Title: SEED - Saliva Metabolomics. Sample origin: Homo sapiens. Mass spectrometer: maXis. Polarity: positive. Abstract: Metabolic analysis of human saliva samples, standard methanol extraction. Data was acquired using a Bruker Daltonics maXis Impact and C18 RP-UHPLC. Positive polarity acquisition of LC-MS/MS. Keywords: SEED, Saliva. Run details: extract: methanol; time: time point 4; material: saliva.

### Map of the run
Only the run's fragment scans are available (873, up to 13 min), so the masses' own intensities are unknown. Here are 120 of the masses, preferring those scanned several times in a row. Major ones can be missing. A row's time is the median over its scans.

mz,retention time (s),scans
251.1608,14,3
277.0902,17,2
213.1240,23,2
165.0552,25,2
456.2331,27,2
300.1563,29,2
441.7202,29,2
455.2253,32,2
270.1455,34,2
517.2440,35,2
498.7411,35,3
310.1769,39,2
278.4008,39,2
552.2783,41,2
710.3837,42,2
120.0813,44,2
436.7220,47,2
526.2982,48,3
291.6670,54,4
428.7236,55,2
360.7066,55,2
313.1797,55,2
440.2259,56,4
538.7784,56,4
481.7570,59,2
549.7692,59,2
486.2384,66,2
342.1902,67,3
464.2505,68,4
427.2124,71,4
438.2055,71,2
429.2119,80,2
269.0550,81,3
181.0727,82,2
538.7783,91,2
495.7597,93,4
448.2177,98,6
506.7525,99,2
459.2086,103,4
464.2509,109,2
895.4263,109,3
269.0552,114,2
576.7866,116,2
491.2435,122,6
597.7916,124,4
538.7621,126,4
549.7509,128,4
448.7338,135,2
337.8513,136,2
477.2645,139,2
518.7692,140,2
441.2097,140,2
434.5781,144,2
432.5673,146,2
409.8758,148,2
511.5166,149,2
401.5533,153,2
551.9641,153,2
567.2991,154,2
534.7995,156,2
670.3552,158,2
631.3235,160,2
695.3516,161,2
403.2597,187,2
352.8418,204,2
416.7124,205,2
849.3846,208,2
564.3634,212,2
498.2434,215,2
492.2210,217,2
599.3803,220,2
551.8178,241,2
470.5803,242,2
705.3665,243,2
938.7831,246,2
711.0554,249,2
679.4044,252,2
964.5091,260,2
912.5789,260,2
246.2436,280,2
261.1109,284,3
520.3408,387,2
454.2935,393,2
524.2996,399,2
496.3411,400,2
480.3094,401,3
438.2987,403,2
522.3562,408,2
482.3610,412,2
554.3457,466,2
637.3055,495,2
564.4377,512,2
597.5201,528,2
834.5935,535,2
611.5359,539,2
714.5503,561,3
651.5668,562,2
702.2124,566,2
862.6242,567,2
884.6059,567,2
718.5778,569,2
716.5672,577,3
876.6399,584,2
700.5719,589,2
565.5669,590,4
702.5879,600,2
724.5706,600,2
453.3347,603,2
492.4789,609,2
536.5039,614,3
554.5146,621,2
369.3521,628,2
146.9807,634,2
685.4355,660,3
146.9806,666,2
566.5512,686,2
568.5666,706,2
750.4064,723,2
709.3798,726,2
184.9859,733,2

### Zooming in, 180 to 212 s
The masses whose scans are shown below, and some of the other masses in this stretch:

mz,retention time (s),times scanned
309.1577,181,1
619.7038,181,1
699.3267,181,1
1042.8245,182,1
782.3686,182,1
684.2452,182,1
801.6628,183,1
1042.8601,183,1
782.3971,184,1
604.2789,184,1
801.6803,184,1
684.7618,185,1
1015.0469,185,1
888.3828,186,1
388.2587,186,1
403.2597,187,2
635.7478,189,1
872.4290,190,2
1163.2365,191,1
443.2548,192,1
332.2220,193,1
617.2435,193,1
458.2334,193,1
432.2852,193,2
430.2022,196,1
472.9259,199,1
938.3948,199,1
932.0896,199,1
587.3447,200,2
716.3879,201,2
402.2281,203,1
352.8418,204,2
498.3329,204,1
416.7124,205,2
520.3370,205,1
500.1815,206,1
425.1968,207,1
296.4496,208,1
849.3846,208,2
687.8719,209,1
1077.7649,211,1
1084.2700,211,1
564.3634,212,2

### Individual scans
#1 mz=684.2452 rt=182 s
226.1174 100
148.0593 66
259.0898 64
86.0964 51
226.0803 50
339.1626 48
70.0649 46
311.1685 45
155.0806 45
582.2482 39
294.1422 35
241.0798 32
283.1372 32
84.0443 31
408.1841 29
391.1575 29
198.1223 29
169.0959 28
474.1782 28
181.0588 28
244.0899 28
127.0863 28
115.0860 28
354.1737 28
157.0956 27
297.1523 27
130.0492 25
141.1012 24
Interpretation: By mass alone: 115.0860 C5H11N2O+, 86.0964 C5H12N+, 84.0443 C4H6NO+, 70.0649 C4H8N+. Commonly read as 86.0964 (leucine or isoleucine immonium), 84.0443 (glutamate or glutamine fragment), 70.0649 (proline immonium), though other structures fit.

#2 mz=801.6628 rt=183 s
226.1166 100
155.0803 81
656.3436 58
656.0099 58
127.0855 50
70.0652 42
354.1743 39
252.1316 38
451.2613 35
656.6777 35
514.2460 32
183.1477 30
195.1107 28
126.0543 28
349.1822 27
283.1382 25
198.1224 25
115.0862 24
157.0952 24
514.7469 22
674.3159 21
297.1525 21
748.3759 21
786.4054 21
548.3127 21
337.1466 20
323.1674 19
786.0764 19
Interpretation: By mass alone: 115.0862 C5H11N2O+, 70.0652 C4H8N+. Commonly read as 70.0652 (proline immonium), though other structures fit.

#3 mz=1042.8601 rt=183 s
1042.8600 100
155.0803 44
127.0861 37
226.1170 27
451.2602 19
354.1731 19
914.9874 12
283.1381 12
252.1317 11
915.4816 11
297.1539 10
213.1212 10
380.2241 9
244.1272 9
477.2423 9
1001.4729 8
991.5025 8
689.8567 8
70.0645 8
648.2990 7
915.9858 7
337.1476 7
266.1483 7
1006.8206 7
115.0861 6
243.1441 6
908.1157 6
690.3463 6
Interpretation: By mass alone: 115.0861 C5H11N2O+, 70.0645 C4H8N+. Commonly read as 70.0645 (proline immonium), though other structures fit.

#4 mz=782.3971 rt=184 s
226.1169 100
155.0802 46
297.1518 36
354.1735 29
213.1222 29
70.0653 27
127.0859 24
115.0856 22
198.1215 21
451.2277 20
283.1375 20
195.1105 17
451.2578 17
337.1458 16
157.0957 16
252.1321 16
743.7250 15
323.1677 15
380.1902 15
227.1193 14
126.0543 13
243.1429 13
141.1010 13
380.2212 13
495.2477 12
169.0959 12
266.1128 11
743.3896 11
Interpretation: By mass alone: 70.0653 C4H8N+. Commonly read as 70.0653 (proline immonium), though other structures fit.

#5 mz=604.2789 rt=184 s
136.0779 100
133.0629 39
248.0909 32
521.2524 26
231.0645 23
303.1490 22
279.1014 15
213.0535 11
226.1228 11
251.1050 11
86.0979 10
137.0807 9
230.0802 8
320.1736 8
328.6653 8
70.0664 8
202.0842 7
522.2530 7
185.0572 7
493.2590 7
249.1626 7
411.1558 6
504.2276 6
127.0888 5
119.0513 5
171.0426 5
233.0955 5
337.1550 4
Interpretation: By mass alone: 86.0979 C5H12N+, 70.0664 C4H8N+.

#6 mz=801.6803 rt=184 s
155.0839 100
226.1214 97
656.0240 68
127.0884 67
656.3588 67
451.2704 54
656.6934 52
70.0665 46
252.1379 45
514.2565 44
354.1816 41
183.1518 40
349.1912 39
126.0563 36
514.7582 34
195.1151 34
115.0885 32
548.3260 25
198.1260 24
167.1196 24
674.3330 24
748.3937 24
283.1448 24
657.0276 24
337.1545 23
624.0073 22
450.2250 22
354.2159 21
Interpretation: By mass alone: 167.1196 C9H15N2O+, 126.0563 C6H8NO2+, 70.0665 C4H8N+. Commonly read as 70.0665 (proline immonium), though other structures fit.

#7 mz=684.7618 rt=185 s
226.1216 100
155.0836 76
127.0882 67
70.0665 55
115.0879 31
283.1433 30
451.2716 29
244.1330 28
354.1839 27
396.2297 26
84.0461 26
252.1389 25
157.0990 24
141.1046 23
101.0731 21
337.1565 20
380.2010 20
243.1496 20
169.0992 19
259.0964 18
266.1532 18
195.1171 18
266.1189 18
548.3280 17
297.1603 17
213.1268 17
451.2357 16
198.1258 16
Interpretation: By mass alone: 127.0882 C6H11N2O+, 115.0879 C5H11N2O+, 70.0665 C4H8N+. Commonly read as 70.0665 (proline immonium), though other structures fit.

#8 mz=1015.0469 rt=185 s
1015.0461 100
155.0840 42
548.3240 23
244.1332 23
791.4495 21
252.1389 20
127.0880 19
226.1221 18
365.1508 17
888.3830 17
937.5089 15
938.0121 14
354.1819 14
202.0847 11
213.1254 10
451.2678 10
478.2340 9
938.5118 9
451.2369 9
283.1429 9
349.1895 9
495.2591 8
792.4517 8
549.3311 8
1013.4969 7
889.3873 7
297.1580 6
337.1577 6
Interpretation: By mass alone: 127.0880 C6H11N2O+.

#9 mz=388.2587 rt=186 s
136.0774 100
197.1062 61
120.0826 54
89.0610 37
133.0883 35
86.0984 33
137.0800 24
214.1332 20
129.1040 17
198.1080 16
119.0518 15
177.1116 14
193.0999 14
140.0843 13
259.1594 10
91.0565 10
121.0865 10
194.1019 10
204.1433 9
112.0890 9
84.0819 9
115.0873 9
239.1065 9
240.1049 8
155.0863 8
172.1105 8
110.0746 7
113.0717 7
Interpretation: By mass alone: 155.0863 C12H11+, 136.0774 C8H10NO+, 115.0873 C5H11N2O+, 113.0717 C5H9N2O+, 89.0610 C4H9O2+, 84.0819 C5H10N+. Commonly read as 136.0774 (tyrosine immonium), 89.0610 (polyethylene glycol unit), though other structures fit.

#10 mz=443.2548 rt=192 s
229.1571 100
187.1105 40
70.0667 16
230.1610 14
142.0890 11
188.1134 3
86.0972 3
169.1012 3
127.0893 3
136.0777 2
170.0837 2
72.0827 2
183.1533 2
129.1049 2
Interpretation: Ion C20H35N4O7+, likely [M+H]+ of C20H34N4O7; structure open. (p = 0.97).
Chance of each structure for C20H34N4O7 [M+H]+:
  7% CC(C)CC(NC(=O)C1CCCN1C(=O)C(NC(=O)C(N)CC(=O)O)C(C)C)C(=O)O (in silico)
  4% CCC(C)C(NC(=O)C1CCCN1C(=O)C(NC(=O)C(N)CC(=O)O)C(C)C)C(=O)O (in silico)
  89% something else
Peaks:
  187.1105 = C11H13N3+•
  229.1571 = C11H21N2O3+

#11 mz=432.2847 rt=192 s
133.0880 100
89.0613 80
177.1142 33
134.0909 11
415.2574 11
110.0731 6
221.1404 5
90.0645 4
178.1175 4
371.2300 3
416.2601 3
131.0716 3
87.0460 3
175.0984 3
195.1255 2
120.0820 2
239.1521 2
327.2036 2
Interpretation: Ion formula probably C18H42NO10+. This ion alone may not settle the call.

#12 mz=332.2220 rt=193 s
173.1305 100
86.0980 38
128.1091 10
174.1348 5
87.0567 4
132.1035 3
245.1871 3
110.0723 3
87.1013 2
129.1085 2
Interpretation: Ion C15H30N3O5+, likely [M+H]+ of C15H29N3O5; structure open. (p = 0.98). Likely class: Carboxylic acids and derivatives.
Chance of each structure for C15H29N3O5 [M+H]+:
  16% Ser-Ile-Ile, CCC(C)C(NC(=O)C(NC(=O)C(N)CO)C(C)CC)C(=O)O
  10% Ser-Ile-Leu, CCC(C)C(NC(=O)C(N)CO)C(=O)NC(CC(C)C)C(=O)O
  4% Ser-Leu-Leu, CC(C)CC(NC(=O)C(CC(C)C)NC(=O)C(N)CO)C(=O)O
  4% Ser-Leu-Ile, CCC(C)C(NC(=O)C(CC(C)C)NC(=O)C(N)CO)C(=O)O
  66% something else
Peaks:
  87.0567 = C3H7N2O+
  173.1305 = C8H17N2O2+

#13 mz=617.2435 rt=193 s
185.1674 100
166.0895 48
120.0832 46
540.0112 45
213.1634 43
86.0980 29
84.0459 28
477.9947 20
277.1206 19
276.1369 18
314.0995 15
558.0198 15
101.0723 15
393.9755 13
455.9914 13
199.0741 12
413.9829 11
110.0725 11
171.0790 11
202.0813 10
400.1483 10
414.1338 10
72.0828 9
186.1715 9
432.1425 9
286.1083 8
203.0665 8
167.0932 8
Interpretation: By mass alone: 101.0723 C4H9N2O+, 84.0459 C4H6NO+. Commonly read as 84.0459 (glutamate or glutamine fragment), though other structures fit.

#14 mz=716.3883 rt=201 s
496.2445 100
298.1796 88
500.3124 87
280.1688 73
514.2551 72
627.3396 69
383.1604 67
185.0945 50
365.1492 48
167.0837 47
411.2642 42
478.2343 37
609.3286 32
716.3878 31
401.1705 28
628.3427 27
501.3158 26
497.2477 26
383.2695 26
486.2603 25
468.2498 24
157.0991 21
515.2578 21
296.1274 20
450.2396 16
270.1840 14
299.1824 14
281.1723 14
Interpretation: Ion C31H54N7O12+, likely [M+H]+ of C31H53N7O12; structure open. (p = 0.82).
Peaks:
  185.0945 = C11H11N3+•
  401.1705 = C16H25N4O8+
  468.2498 = C21H34N5O7+
  486.2603 = C21H36N5O8+
  514.2551 = C22H36N5O9+
  609.3286 = C28H45N6O9+
  627.3396 = C28H47N6O10+ loss of C3H7NO2
  716.3878 = precursor

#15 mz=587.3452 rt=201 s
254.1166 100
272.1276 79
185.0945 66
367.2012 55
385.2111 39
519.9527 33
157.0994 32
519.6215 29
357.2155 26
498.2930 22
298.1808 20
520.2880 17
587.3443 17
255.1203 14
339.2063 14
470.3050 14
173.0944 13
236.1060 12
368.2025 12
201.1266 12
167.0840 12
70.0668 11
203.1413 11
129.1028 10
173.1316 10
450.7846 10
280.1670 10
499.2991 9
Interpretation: Ion formula probably C26H47N6O9+. This scan alone may not settle the call. (p = 0.68).
Peaks:
  129.1028 = C6H13N2O+
  173.0944 = C10H11N3+•
  185.0945 = C11H11N3+•
  201.1266 = C12H15N3+•
  203.1413 = C9H19N2O3+
  280.1670 = C14H22N3O3+
  298.1808 = C19H24NO2+
  385.2111 = C17H29N4O6+
  498.2930 = C23H40N5O7+ loss of C3H7NO2
  587.3443 = precursor

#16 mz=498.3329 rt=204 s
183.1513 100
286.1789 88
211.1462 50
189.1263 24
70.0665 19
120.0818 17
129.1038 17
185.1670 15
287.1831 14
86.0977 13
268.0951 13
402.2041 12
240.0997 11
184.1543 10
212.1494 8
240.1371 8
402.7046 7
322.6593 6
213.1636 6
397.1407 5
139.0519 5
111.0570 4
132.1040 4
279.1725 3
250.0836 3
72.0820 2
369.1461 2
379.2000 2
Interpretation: Ion C24H44N5O6+, likely [M+H]+ of C24H43N5O6; structure open. (p = 0.98). Likely class: Polypeptides.
Peaks:
  70.0665 = C4H8N+
  86.0977 = C5H12N+
  120.0818 = C8H10N+
  129.1038 = C6H13N2O+
  139.0519 = C6H7N2O2+
  183.1513 = C10H19N2O+
  185.1670 = C10H21N2O+
  189.1263 = C11H15N3+•
  211.1462 = C11H19N2O2+
  213.1636 = C16H21+
  240.0997 = C10H14N3O4+
  268.0951 = C11H14N3O5+

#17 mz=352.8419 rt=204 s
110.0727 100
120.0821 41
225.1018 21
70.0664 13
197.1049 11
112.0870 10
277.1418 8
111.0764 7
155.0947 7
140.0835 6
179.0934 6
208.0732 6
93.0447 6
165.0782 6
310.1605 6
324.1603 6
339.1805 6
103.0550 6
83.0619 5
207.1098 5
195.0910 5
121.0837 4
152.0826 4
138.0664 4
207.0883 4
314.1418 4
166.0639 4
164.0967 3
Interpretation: By mass alone: 120.0821 C8H10N+, 112.0870 C5H10N3+, 103.0550 C8H7+, 93.0447 C5H5N2+, 70.0664 C4H8N+. Commonly read as 120.0821 (phenylalanine immonium), though other structures fit.

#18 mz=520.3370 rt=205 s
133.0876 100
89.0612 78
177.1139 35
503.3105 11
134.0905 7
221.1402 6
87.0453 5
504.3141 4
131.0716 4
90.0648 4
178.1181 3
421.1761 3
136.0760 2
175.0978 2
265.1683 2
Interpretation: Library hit: undecaethylene glycol; C22H46O12; [M+NH4]+; C(COCCOCCOCCOCCOCCOCCOCCO)OCCOCCOCCO.
Peaks:
  87.0453 = C4H7O2+
  89.0612 = C4H9O2+ from *CCOCCO
  131.0716 = C6H11O3+
  133.0876 = C6H13O3+ from *CCOCCOCCO
  175.0978 = C8H15O4+
  177.1139 = C8H17O4+ from *CCOCCOCCOCCO
  221.1402 = C10H21O5+ from *CCOCCOCCOCCOCCO
  503.3105 = C22H47O12+ loss of NH3

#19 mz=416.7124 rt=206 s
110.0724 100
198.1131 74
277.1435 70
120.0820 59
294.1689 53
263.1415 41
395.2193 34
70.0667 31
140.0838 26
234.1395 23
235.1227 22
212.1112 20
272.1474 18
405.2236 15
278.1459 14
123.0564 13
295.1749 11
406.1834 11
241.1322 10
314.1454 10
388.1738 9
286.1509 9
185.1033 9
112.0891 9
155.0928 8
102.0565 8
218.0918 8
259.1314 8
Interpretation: By mass alone: 155.0928 C6H11N4O+, 120.0820 C8H10N+, 102.0565 C4H8NO2+. Commonly read as 120.0820 (phenylalanine immonium), though other structures fit.

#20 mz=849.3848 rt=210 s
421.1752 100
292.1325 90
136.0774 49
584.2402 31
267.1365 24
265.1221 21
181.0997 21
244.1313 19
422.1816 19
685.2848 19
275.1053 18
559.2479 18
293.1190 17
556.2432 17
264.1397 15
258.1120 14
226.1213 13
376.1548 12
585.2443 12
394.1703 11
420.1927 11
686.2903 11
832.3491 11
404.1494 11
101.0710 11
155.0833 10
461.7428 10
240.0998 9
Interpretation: Ion formula probably C41H53N8O12+. This scan alone may not settle the call. (p = 0.68).
Chance of each structure for C41H52N8O12 [M+H]+:
  12% CC(O)C(NC(=O)C(Cc1ccc(O)cc1)NC(=O)C(CCC(N)=O)NC(=O)C(CCC(N)=O)NC(=O)C(N)Cc1ccc(O)cc1)C(=O)NC(Cc1ccccc1)C(=O)O (in silico)
  88% something else
Peaks:
  101.0710 = C4H9N2O+
  136.0774 = C8H10NO+
  155.0833 = C7H11N2O2+
  264.1397 = C18H18NO+
  686.2903 = C34H44N3O12+
  832.3491 = C41H50N7O12+ loss of NH3

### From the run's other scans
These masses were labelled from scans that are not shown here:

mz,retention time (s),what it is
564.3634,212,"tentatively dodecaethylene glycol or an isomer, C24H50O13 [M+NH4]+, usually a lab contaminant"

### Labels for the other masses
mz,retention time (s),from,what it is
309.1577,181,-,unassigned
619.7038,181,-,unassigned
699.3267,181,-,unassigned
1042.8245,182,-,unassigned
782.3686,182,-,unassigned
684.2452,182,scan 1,unassigned
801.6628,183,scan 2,unassigned
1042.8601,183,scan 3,unassigned
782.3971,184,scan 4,unassigned
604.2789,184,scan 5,unassigned
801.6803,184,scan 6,unassigned
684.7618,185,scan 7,unassigned
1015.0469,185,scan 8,unassigned
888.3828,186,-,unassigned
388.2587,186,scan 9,unassigned
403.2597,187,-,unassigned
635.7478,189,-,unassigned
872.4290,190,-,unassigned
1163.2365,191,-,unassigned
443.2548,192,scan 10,probably C20H34N4O7 [M+H]+
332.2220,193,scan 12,probably C15H29N3O5 [M+H]+
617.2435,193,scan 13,unassigned
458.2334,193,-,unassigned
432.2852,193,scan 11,tentatively C18H42NO10+
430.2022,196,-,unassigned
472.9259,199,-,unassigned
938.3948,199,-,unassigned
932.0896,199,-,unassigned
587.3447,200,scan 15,tentatively C26H47N6O9+
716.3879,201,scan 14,probably C31H53N7O12 [M+H]+
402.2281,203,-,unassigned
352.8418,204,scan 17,unassigned
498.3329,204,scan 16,probably C24H43N5O6 [M+H]+
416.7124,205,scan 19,unassigned
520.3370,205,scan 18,"putatively undecaethylene glycol, C22H46O12 [M+NH4]+, usually a lab contaminant"
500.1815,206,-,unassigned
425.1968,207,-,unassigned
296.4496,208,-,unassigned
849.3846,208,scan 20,tentatively C41H53N8O12+
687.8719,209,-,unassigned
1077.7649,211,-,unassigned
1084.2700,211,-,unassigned